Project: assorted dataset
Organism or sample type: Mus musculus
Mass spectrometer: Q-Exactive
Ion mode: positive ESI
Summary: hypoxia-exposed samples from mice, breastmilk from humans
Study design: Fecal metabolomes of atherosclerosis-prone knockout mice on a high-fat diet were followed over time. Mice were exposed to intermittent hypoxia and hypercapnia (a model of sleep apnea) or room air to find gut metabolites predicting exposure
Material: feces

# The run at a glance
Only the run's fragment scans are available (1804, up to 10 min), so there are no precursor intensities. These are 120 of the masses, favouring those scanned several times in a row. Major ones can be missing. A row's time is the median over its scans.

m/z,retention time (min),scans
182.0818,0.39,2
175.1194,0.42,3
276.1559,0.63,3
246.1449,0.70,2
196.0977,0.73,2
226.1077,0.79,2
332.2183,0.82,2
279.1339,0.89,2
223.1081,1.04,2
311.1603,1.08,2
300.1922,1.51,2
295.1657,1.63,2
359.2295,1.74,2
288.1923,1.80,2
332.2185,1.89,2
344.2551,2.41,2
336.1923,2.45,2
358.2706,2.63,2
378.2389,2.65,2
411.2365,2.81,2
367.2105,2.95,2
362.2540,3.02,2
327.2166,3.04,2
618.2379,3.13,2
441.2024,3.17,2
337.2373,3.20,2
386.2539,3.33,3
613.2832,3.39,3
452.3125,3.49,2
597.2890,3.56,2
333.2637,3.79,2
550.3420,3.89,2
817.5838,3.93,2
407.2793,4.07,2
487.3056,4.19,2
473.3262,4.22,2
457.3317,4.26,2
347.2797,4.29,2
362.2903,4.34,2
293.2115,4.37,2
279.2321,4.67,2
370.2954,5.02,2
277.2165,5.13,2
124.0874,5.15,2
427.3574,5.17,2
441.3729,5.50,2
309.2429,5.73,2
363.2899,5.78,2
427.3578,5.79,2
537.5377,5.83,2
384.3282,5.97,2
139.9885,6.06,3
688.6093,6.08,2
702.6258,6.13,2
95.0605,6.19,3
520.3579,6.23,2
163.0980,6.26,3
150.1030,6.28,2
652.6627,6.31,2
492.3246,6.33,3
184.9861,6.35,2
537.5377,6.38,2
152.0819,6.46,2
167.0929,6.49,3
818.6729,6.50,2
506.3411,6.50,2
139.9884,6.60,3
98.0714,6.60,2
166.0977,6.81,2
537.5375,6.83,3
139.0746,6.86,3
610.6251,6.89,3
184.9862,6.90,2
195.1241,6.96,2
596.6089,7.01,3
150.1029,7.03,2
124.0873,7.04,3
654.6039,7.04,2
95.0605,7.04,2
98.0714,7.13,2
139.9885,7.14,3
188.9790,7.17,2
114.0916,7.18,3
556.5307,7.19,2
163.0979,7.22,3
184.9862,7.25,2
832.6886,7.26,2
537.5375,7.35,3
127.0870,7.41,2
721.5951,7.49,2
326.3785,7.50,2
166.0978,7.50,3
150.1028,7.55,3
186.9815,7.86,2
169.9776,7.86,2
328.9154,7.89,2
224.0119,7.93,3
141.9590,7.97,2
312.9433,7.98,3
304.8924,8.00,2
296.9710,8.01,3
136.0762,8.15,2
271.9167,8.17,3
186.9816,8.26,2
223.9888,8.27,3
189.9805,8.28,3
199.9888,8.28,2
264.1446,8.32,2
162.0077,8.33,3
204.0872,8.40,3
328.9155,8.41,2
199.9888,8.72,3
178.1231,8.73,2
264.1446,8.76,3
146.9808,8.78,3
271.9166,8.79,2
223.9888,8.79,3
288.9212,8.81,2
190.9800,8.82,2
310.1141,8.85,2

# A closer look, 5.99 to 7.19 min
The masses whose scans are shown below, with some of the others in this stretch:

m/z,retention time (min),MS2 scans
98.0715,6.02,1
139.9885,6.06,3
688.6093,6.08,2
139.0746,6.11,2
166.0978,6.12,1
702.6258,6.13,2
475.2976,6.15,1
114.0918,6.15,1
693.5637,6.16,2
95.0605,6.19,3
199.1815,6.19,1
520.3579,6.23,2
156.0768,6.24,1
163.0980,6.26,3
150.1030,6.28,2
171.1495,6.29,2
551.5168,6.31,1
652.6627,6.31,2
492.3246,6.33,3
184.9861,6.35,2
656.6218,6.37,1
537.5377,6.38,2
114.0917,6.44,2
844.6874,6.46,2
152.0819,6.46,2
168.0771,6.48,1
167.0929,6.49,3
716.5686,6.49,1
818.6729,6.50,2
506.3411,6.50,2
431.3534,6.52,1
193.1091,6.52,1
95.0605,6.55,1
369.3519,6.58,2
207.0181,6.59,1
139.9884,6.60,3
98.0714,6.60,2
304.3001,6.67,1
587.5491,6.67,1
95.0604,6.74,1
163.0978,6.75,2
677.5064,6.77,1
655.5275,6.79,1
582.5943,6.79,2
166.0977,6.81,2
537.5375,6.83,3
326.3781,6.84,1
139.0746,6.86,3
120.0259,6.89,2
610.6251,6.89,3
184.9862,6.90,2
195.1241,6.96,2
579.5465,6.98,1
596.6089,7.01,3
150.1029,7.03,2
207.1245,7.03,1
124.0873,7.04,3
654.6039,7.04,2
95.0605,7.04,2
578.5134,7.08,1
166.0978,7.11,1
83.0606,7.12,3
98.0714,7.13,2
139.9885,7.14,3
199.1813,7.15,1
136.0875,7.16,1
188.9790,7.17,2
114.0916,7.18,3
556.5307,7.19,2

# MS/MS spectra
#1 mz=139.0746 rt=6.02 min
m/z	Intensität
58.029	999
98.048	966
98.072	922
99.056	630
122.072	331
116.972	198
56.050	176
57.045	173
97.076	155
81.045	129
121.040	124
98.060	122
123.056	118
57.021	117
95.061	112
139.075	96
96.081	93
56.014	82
Small ions: 123.056 C6H7N2O+, 122.072 C6H8N3+, 99.056 C4H7N2O+, 98.072 C4H8N3+, 98.060 C5H8NO+, 97.076 C5H9N2+, 95.061 C5H7N2+, 81.045 C4H5N2+. No confident formula. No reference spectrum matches.

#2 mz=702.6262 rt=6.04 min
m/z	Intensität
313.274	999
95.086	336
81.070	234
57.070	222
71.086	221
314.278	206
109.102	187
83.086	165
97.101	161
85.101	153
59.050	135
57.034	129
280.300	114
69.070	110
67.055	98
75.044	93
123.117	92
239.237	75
Likely formula C41H80O7 ([M+NH4]+, ion C41H84NO7+). Confidence 0.72.
Peak formulas, by exact mass:
  m/z 313.274 C19H37O3+
  m/z 280.300 C19H38N+
  m/z 239.237 C16H31O+
  m/z 123.117 C9H15+
  m/z 109.102 C8H13+
  m/z 97.101 C7H13+
  m/z 95.086 C7H11+
  m/z 85.101 C6H13+
  m/z 83.086 C6H11+
  m/z 81.070 C6H9+
  m/z 75.044 C3H7O2+
  m/z 71.086 C5H11+
  m/z 69.070 C5H9+
  m/z 67.055 C5H7+
  m/z 59.050 C3H7O+
  m/z 57.070 C4H9+
  m/z 57.034 C3H5O+

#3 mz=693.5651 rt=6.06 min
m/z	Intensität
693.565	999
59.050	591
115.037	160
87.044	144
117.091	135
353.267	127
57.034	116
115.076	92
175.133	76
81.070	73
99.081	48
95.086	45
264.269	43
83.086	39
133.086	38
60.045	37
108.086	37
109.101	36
Ion formula probably C40H78NaO7+. Confidence 0.78.
Peak formulas, by exact mass:
  m/z 693.565 precursor
  m/z 353.267 C19H38NaO4+
  m/z 175.133 C9H19O3+
  m/z 117.091 C6H13O2+
  m/z 115.076 C6H11O2+
  m/z 115.037 C3H8NaO3+
  m/z 109.101 C8H13+
  m/z 99.081 C6H11O+
  m/z 95.086 C7H11+
  m/z 87.044 C4H7O2+
  m/z 83.086 C6H11+
  m/z 81.070 C6H9+
  m/z 59.050 C3H7O+
  m/z 57.034 C3H5O+

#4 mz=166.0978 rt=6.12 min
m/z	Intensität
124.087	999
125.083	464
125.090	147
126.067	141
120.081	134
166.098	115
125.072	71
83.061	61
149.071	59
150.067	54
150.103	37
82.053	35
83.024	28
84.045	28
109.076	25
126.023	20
Likely formula C8H11N3O ([M+H]+, ion C8H12N3O+). Confidence 0.87.
Ranked candidates for C8H11N3O [M+H]+:
  N-(2,5-dimethylpyrimidin-4-yl)acetamide, CC(=O)Nc1nc(C)ncc1C (in silico): 0.09
  CC(=O)Nc1cnc(C)nc1C (in silico): 0.04
  CC(=O)Nc1nc(C)cnc1C (in silico): 0.04
  something else: 0.83
Peak formulas, by exact mass:
  m/z 166.098 precursor
  m/z 150.067 C7H8N3O+ (CH4 lost)
  m/z 149.071 C8H9N2O+ (NH3 lost)
  m/z 126.067 C5H8N3O+ (C3H4 lost)
  m/z 125.072 C6H9N2O+ (C2H3N lost)
  m/z 124.087 C6H10N3+ (C2H2O lost)
  m/z 83.061 C4H7N2+ (C4H5NO lost)

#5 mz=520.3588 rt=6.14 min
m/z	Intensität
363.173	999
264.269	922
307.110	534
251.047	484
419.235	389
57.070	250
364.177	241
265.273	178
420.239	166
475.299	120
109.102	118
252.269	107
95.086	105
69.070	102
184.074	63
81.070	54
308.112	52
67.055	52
Small ions: 109.102 C8H13+, 95.086 C7H11+, 81.070 C6H9+, 69.070 C5H9+, 67.055 C5H7+, 57.070 C4H9+. No confident formula. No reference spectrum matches.

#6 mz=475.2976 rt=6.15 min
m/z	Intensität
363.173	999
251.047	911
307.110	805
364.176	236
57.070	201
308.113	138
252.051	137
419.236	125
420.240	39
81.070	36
Likely formula C28H43O4P ([M+H]+, ion C28H44O4P+). Confidence 0.90. Class: Organic phosphoric acids and derivatives.
Peak formulas, by exact mass:
  m/z 419.236 C24H36O4P+ (C4H8 lost)
  m/z 363.173 C20H28O4P+
  m/z 307.110 C16H20O4P+
  m/z 251.047 C12H12O4P+
  m/z 57.070 C4H9+

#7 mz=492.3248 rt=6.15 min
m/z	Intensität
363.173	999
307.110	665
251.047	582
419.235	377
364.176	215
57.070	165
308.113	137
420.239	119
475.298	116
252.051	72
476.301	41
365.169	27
[M+NH4]+ of C28H43O4P; best candidate, uncertain: bis(2,4-ditert-butylphenyl) hydrogen phosphate, CC(C)(C)c1ccc(OP(=O)(O)Oc2ccc(C(C)(C)C)cc2C(C)(C)C)c(C(C)(C)C)c1. Confidence 0.64.
Ranked candidates for C28H43O4P [M+NH4]+:
  bis(2,4-ditert-butylphenyl) hydrogen phosphate, CC(C)(C)c1ccc(OP(=O)(O)Oc2ccc(C(C)(C)C)cc2C(C)(C)C)c(C(C)(C)C)c1: 0.64
  bis(2,6-ditert-butylphenyl) hydrogen phosphate, CC(C)(C)c1cccc(C(C)(C)C)c1OP(=O)(O)Oc1c(C(C)(C)C)cccc1C(C)(C)C: 0.04
  bis(3,5-ditert-butylphenyl) hydrogen phosphate, CC(C)(C)c1cc(OP(=O)(O)Oc2cc(C(C)(C)C)cc(C(C)(C)C)c2)cc(C(C)(C)C)c1: 0.03
  something else: 0.29
Peak formulas, by exact mass:
  m/z 475.298 C28H44O4P+ (NH3 lost)
  m/z 419.235 C24H36O4P+ (C4H11N lost)
  m/z 363.173 C20H28O4P+
  m/z 307.110 C16H20O4P+
  m/z 251.047 C12H12O4P+
  m/z 57.070 C4H9+

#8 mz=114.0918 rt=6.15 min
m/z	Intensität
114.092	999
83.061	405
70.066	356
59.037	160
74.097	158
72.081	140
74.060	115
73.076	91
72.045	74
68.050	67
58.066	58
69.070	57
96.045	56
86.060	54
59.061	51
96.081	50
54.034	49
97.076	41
Likely formula C6H11NO ([M+H]+, ion C6H12NO+). Confidence 0.76.
Ranked candidates for C6H11NO [M+H]+:
  Caprolactam, OC1=NCCCCC1: 0.48
  3-iminohexan-2-one, CCCC(=N)C(C)=O: 0.06
  something else: 0.46
Peak formulas, by exact mass:
  m/z 114.092 precursor
  m/z 96.081 C6H10N+ (H2O lost)
  m/z 86.060 C4H8NO+ (C2H4 lost)
  m/z 74.060 C3H8NO+ (C3H4 lost)
  m/z 72.081 C4H10N+ (C2H2O lost)
  m/z 72.045 C3H6NO+ (C3H6 lost)
  m/z 70.066 C4H8N+ (C2H4O lost)
  m/z 69.070 C5H9+ (CH3NO lost)
  m/z 68.050 C4H6N+ (C2H6O lost)
  m/z 58.066 C3H8N+ (C3H4O lost)
  m/z 54.034 C3H4N+ (C3H8O lost)

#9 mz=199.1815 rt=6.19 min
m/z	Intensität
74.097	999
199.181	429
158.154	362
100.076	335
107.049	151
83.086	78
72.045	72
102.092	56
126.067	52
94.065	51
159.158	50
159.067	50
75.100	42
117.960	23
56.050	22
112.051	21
Ion formula probably C11H23N2O+. Confidence 0.87. Class: Organic carbonic acids and derivatives.
Peak formulas, by exact mass:
  m/z 199.181 precursor
  m/z 158.154 C9H20NO+ (C2H3N lost)
  m/z 107.049 C7H7O+
  m/z 102.092 C5H12NO+ (C6H11N lost)
  m/z 100.076 C5H10NO+ (C6H13N lost)
  m/z 94.065 C6H8N+
  m/z 83.086 C6H11+
  m/z 74.097 C4H12N+
  m/z 72.045 C3H6NO+

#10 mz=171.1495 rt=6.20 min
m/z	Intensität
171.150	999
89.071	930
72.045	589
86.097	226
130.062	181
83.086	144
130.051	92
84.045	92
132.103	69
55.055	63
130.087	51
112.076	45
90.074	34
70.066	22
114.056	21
Likely formula C9H18N2O ([M+H]+, ion C9H19N2O+). Confidence 0.90.
Ranked candidates for C9H18N2O [M+H]+:
  3-Cyclohexyl-1,1-dimethylurea, CN(C)C(=O)NC1CCCCC1: 0.45
  something else: 0.55
Peak formulas, by exact mass:
  m/z 171.150 precursor
  m/z 112.076 C6H10NO+ (C3H9N lost)
  m/z 89.071 C3H9N2O+ (C6H10 lost)
  m/z 86.097 C5H12N+ (C4H7NO lost)
  m/z 84.045 C4H6NO+ (C5H13N lost)
  m/z 83.086 C6H11+ (C3H8N2O lost)
  m/z 72.045 C3H6NO+ (C6H13N lost)
  m/z 55.055 C4H7+

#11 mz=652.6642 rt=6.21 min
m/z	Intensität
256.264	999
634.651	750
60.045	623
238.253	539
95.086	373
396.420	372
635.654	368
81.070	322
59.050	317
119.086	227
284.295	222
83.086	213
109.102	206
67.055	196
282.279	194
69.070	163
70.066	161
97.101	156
Tentatively the lipid Cer 42:0;O2 (C42H85NO3, [M+H]+). Confidence 0.54.
Peak formulas, by exact mass:
  m/z 634.651 C42H84NO2+ (H2O lost)
  m/z 396.420 C26H54NO+
  m/z 284.295 C18H38NO+
  m/z 282.279 C18H36NO+
  m/z 256.264 C16H34NO+
  m/z 238.253 C16H32N+
  m/z 119.086 C9H11+
  m/z 109.102 C8H13+
  m/z 97.101 C7H13+
  m/z 95.086 C7H11+
  m/z 83.086 C6H11+
  m/z 81.070 C6H9+
  m/z 70.066 C4H8N+
  m/z 69.070 C5H9+
  m/z 67.055 C5H7+
  m/z 60.045 C2H6NO+
  m/z 59.050 C3H7O+

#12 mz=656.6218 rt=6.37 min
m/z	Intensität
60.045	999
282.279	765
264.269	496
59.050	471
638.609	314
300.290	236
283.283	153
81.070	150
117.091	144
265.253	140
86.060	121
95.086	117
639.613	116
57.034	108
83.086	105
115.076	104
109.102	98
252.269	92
Tentatively the lipid Cer 40:0;O4 (C40H81NO5, [M+H]+). Confidence 0.57.
Peak formulas, by exact mass:
  m/z 638.609 C40H80NO4+ (H2O lost)
  m/z 300.290 C18H38NO2+
  m/z 282.279 C18H36NO+
  m/z 265.253 C18H33O+
  m/z 264.269 C18H34N+
  m/z 252.269 C17H34N+
  m/z 117.091 C6H13O2+
  m/z 115.076 C6H11O2+
  m/z 109.102 C8H13+
  m/z 95.086 C7H11+
  m/z 86.060 C4H8NO+
  m/z 83.086 C6H11+
  m/z 81.070 C6H9+
  m/z 60.045 C2H6NO+
  m/z 59.050 C3H7O+
  m/z 57.034 C3H5O+

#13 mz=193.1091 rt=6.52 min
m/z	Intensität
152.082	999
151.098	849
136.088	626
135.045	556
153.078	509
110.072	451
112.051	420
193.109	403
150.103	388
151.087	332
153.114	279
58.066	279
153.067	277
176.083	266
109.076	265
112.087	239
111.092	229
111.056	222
Ion formula probably C9H13N4O+. This spectrum alone may not be enough to confirm it. Confidence 0.68.
Peak formulas, by exact mass:
  m/z 193.109 precursor
  m/z 176.083 C9H10N3O+ (NH3 lost)
  m/z 153.078 C6H9N4O+ (C3H4 lost)
  m/z 152.082 C7H10N3O+ (C2H3N lost)
  m/z 151.098 C7H11N4+ (C2H2O lost)
  m/z 151.087 C8H11N2O+ (CH2N2 lost)
  m/z 150.103 C8H12N3+ (HNCO lost)
  m/z 136.088 C7H10N3+ (C2H3NO lost)
  m/z 112.087 C5H10N3+ (C4H3NO lost)
  m/z 112.051 C4H6N3O+ (C5H7N lost)
  m/z 111.092 C6H11N2+ (C3H2N2O lost)
  m/z 111.056 C5H7N2O+ (C4H6N2 lost)
  m/z 110.072 C5H8N3+ (C4H5NO lost)
  m/z 109.076 C6H9N2+ (C3H4N2O lost)
  m/z 58.066 C3H8N+

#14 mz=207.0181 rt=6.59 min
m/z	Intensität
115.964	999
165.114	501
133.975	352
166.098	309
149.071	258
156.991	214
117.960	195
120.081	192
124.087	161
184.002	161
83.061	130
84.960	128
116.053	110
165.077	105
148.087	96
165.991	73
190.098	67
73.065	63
Small ions: 83.061 C4H7N2+. No confident formula. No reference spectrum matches.

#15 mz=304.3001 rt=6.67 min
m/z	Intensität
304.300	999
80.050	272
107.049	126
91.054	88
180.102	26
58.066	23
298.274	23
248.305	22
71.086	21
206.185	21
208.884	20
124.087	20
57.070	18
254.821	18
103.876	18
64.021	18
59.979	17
Ion formula probably C21H38N+. This spectrum alone may not be enough to confirm it. Confidence 0.59.
Ranked candidates for C21H38N [M]+:
  Benzododecinium, CCCCCCCCCCCC[N+](C)(C)Cc1ccccc1: 0.44
  something else: 0.56
Peak formulas, by exact mass:
  m/z 304.300 precursor
  m/z 91.054 C7H7+
  m/z 80.050 C5H6N+
  m/z 71.086 C5H11+
  m/z 58.066 C3H8N+
  m/z 57.070 C4H9+

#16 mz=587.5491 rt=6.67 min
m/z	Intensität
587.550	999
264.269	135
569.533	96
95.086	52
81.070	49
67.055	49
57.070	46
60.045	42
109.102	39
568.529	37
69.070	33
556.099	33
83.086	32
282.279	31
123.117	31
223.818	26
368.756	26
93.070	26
Tentatively N-[2-(hexadecanoylamino)ethyl]octadecanamide, CCCCCCCCCCCCCCCCCC(=O)NCCNC(=O)CCCCCCCCCCCCCCC or a related isomer (C36H72N2O2, [M+Na]+). This ion alone may not settle the call. Confidence 0.63.
Peak formulas, by exact mass:
  m/z 587.550 precursor
  m/z 282.279 C18H36NO+
  m/z 264.269 C18H34N+
  m/z 123.117 C9H15+
  m/z 109.102 C8H13+
  m/z 95.086 C7H11+
  m/z 93.070 C7H9+
  m/z 83.086 C6H11+
  m/z 81.070 C6H9+
  m/z 69.070 C5H9+
  m/z 67.055 C5H7+
  m/z 60.045 C2H6NO+
  m/z 57.070 C4H9+

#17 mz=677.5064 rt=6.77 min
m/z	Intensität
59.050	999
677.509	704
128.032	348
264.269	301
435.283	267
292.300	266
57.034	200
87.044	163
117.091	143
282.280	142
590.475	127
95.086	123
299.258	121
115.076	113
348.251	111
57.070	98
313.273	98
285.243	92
Ion formula probably C37H70N2NaO7+. This spectrum alone may not be enough to confirm it. Confidence 0.53.
Ranked candidates for C37H70N2O7 [M+Na]+:
  CC(C)CCCCCCCCCCCC(=O)OC(CCCCCCCCCCCC(C)C)CC(=O)NCC(=O)NC(CO)C(=O)O: 0.22
  NAGlySer 15:0/17:0, CCCCCCCCCCCCCCC(=O)OC(CCCCCCCC)CCCCCCCC(=O)NCC(=O)NC(CO)C(=O)O: 0.03
  something else: 0.75
Peak formulas, by exact mass:
  m/z 677.509 precursor
  m/z 590.475 C34H65NNaO5+ (C3H5NO2 lost)
  m/z 435.283 C22H40N2NaO5+
  m/z 348.251 C19H35NNaO3+
  m/z 313.273 C19H37O3+
  m/z 299.258 C18H35O3+
  m/z 292.300 C20H38N+
  m/z 285.243 C17H33O3+
  m/z 282.280 C18H36NO+
  m/z 264.269 C18H34N+
  m/z 128.032 C3H7NNaO3+
  m/z 117.091 C6H13O2+
  m/z 115.076 C6H11O2+
  m/z 95.086 C7H11+
  m/z 87.044 C4H7O2+
  m/z 59.050 C3H7O+
  m/z 57.070 C4H9+
  m/z 57.034 C3H5O+

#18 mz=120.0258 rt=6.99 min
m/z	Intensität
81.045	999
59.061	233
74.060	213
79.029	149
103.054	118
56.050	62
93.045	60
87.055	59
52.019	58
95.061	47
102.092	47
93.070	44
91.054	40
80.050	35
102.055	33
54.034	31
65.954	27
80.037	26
No confident formula. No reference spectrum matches.

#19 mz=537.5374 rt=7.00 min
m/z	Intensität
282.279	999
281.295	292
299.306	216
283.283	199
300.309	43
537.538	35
Tentatively N-[2-(hexadecanoylamino)ethyl]hexadecanamide, CCCCCCCCCCCCCCCC(=O)NCCNC(=O)CCCCCCCCCCCCCCC or a related isomer (C34H68N2O2, [M+H]+). Confidence 0.68.
Peak formulas, by exact mass:
  m/z 537.538 precursor
  m/z 299.306 C18H39N2O+
  m/z 282.279 C18H36NO+
  m/z 281.295 C18H37N2+

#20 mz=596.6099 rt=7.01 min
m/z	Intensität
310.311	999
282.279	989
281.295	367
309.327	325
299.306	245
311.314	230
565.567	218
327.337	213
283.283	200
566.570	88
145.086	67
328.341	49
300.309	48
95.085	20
Tentatively N-[2-(heptadecanoylamino)ethyl]octadecanamide, CCCCCCCCCCCCCCCCCC(=O)NCCNC(=O)CCCCCCCCCCCCCCCC or a related isomer (C37H74N2O2, [M+NH4]+). Confidence 0.51.
Peak formulas, by exact mass:
  m/z 565.567 C36H73N2O2+ (CH5N lost)
  m/z 327.337 C20H43N2O+
  m/z 310.311 C20H40NO+
  m/z 309.327 C20H41N2+
  m/z 299.306 C18H39N2O+
  m/z 282.279 C18H36NO+
  m/z 281.295 C18H37N2+

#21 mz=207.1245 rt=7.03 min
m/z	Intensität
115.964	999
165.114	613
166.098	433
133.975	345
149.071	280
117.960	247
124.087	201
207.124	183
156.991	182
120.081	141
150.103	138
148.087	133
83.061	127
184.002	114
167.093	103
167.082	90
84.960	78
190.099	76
Composition C10H15N4O+; not identified further. This ion alone may not settle the call. Confidence 0.96.
Peak formulas, by exact mass:
  m/z 207.124 precursor
  m/z 190.099 C10H12N3O+ (NH3 lost)
  m/z 167.093 C7H11N4O+ (C3H4 lost)
  m/z 166.098 C8H12N3O+ (C2H3N lost)
  m/z 165.114 C8H13N4+ (C2H2O lost)
  m/z 150.103 C8H12N3+ (C2H3NO lost)
  m/z 149.071 C8H9N2O+ (C2H6N2 lost)
  m/z 148.087 C8H10N3+ (C2H5NO lost)
  m/z 124.087 C6H10N3+ (C4H5NO lost)
  m/z 120.081 C8H10N+ (C2H5N3O lost)
  m/z 83.061 C4H7N2+

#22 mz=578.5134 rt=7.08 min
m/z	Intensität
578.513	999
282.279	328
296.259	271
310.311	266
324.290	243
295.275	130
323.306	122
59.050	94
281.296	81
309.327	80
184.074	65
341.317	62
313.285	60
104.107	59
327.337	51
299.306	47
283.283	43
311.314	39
Tentatively the lipid Cer 34:0;O3 (C34H69NO4, [M+Na]+). This ion alone may not settle the call. Confidence 0.63.
Peak formulas, by exact mass:
  m/z 578.513 precursor
  m/z 324.290 C20H38NO2+
  m/z 310.311 C20H40NO+
  m/z 296.259 C18H34NO2+
  m/z 282.279 C18H36NO+
  m/z 104.107 C5H14NO+
  m/z 59.050 C3H7O+

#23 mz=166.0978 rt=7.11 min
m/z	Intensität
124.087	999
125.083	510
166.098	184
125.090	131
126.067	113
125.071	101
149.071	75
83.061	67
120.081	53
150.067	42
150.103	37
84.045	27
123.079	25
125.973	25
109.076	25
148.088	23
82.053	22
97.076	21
Likely formula C8H11N3O ([M+H]+, ion C8H12N3O+). Confidence 0.88.
Ranked candidates for C8H11N3O [M+H]+:
  N-(2,5-dimethylpyrimidin-4-yl)acetamide, CC(=O)Nc1nc(C)ncc1C (in silico): 0.09
  CC(=O)Nc1cnc(C)nc1C (in silico): 0.04
  CC(=O)Nc1nc(C)cnc1C (in silico): 0.04
  something else: 0.83
Peak formulas, by exact mass:
  m/z 166.098 precursor
  m/z 150.067 C7H8N3O+ (CH4 lost)
  m/z 149.071 C8H9N2O+ (NH3 lost)
  m/z 126.067 C5H8N3O+ (C3H4 lost)
  m/z 125.071 C6H9N2O+ (C2H3N lost)
  m/z 124.087 C6H10N3+ (C2H2O lost)
  m/z 83.061 C4H7N2+ (C4H5NO lost)

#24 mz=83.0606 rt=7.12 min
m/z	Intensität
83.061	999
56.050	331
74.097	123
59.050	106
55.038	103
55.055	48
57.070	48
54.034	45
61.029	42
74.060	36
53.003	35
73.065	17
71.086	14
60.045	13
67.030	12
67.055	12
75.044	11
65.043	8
Likely formula C4H6N2 ([M+H]+, ion C4H7N2+).

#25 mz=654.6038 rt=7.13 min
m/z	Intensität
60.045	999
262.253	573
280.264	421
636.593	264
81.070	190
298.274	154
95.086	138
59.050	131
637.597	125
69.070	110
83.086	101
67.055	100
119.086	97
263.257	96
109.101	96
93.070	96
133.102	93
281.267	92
Likely formula C40H79NO5 ([M+H]+, ion C40H80NO5+). Confidence 0.97. Class: Sphingolipids.
Peak formulas, by exact mass:
  m/z 636.593 C40H78NO4+ (H2O lost)
  m/z 298.274 C18H36NO2+
  m/z 280.264 C18H34NO+
  m/z 262.253 C18H32N+
  m/z 133.102 C10H13+
  m/z 119.086 C9H11+
  m/z 109.101 C8H13+
  m/z 95.086 C7H11+
  m/z 93.070 C7H9+
  m/z 83.086 C6H11+
  m/z 81.070 C6H9+
  m/z 69.070 C5H9+
  m/z 67.055 C5H7+
  m/z 60.045 C2H6NO+
  m/z 59.050 C3H7O+

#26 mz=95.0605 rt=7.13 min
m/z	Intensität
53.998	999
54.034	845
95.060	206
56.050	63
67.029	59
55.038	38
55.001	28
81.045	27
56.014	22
Composition C5H7N2+; not identified further.

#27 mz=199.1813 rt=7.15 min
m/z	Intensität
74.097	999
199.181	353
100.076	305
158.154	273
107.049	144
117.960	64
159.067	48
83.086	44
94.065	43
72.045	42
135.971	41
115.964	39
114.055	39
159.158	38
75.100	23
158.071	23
Likely formula C11H22N2O ([M+H]+, ion C11H23N2O+). Confidence 0.86.
Ranked candidates for C11H22N2O [M+H]+:
  3-cyclohexyl-1,1-diethylurea, CCN(CC)C(=O)NC1CCCCC1: 0.36
  1,1-diethyl-3-(1-methylcyclopentyl)urea, CCN(CC)C(=O)NC1(C)CCCC1: 0.04
  something else: 0.60
Peak formulas, by exact mass:
  m/z 199.181 precursor
  m/z 158.154 C9H20NO+ (C2H3N lost)
  m/z 107.049 C7H7O+
  m/z 100.076 C5H10NO+ (C6H13N lost)
  m/z 94.065 C6H8N+
  m/z 83.086 C6H11+
  m/z 74.097 C4H12N+
  m/z 72.045 C3H6NO+

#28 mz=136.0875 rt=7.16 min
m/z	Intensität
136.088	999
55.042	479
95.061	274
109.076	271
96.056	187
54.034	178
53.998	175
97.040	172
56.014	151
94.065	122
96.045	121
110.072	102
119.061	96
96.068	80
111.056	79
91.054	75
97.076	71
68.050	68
Ion formula probably C7H10N3+. Confidence 0.90.
Peak formulas, by exact mass:
  m/z 136.088 precursor
  m/z 119.061 C7H7N2+ (NH3 lost)
  m/z 110.072 C5H8N3+ (C2H2 lost)
  m/z 109.076 C6H9N2+ (HCN lost)
  m/z 97.076 C5H9N2+ (C2HN lost)
  m/z 96.056 C4H6N3+ (C3H4 lost)
  m/z 95.061 C5H7N2+ (C2H3N lost)
  m/z 94.065 C6H8N+ (CH2N2 lost)
  m/z 68.050 C4H6N+ (C3H4N2 lost)
  m/z 54.034 C3H4N+ (C4H6N2 lost)

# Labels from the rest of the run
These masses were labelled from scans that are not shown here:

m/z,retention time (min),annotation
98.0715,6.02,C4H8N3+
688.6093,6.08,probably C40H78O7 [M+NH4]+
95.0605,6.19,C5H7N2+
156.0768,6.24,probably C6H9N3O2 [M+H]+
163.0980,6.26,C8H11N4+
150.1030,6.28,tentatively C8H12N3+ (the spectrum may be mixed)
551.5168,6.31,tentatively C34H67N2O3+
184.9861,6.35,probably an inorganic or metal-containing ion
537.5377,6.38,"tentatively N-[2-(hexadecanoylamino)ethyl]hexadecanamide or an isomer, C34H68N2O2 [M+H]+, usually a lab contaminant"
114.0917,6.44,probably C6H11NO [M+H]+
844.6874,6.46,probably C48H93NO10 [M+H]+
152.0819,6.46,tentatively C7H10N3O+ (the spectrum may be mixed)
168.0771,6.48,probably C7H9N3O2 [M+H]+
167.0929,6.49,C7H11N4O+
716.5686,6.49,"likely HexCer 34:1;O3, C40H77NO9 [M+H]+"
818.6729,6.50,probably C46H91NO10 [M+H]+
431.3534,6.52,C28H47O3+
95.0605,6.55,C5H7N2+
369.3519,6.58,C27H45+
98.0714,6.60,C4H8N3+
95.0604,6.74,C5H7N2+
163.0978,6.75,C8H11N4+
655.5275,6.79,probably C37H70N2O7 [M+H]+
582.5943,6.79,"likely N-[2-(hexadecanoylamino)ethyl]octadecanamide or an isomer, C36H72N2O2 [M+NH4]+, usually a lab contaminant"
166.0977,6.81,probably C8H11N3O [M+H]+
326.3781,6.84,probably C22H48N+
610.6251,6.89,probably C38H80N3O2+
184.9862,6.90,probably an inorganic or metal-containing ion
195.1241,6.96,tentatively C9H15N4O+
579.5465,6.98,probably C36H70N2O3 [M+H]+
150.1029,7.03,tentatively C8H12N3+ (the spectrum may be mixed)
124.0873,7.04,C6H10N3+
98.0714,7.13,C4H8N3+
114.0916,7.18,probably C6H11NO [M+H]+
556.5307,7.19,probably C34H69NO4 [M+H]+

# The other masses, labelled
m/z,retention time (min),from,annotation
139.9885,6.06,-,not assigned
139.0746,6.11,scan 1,not assigned
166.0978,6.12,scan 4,probably C8H11N3O [M+H]+
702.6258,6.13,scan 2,probably C41H80O7 [M+NH4]+
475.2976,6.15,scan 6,probably C28H43O4P [M+H]+
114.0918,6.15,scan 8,probably C6H11NO [M+H]+
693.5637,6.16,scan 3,tentatively C40H78NaO7+
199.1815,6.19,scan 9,tentatively C11H23N2O+
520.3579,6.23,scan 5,not assigned
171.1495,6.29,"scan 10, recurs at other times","probably C9H18N2O [M+H]+ (perhaps background, or a peak's tail)"
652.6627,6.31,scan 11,"tentatively Cer 42:0;O2, C42H85NO3 [M+H]+"
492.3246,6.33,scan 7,"tentatively bis(2,4-ditert-butylphenyl) hydrogen phosphate, C28H43O4P [M+NH4]+, usually a lab contaminant"
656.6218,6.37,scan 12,"tentatively Cer 40:0;O4, C40H81NO5 [M+H]+"
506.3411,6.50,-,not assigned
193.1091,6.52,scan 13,tentatively C9H13N4O+
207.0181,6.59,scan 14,not assigned
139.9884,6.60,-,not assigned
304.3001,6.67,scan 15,tentatively C21H38N+
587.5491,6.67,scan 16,"tentatively N-[2-(hexadecanoylamino)ethyl]octadecanamide or an isomer, C36H72N2O2 [M+Na]+, usually a lab contaminant"
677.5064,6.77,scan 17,tentatively C37H70N2NaO7+
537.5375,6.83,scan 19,"tentatively N-[2-(hexadecanoylamino)ethyl]hexadecanamide or an isomer, C34H68N2O2 [M+H]+, usually a lab contaminant"
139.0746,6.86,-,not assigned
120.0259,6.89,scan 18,not assigned
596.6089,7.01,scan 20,"tentatively N-[2-(heptadecanoylamino)ethyl]octadecanamide or an isomer, C37H74N2O2 [M+NH4]+, usually a lab contaminant"
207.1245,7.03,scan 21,probably C10H15N4O+
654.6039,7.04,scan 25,probably C40H79NO5 [M+H]+
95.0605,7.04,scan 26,probably C5H7N2+
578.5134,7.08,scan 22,"tentatively Cer 34:0;O3, C34H69NO4 [M+Na]+"
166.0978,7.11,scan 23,probably C8H11N3O [M+H]+
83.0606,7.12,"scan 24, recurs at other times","probably C4H6N2 [M+H]+ (perhaps background, or a peak's tail)"
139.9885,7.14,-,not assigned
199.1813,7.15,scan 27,probably C11H22N2O [M+H]+
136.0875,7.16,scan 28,tentatively C7H10N3+
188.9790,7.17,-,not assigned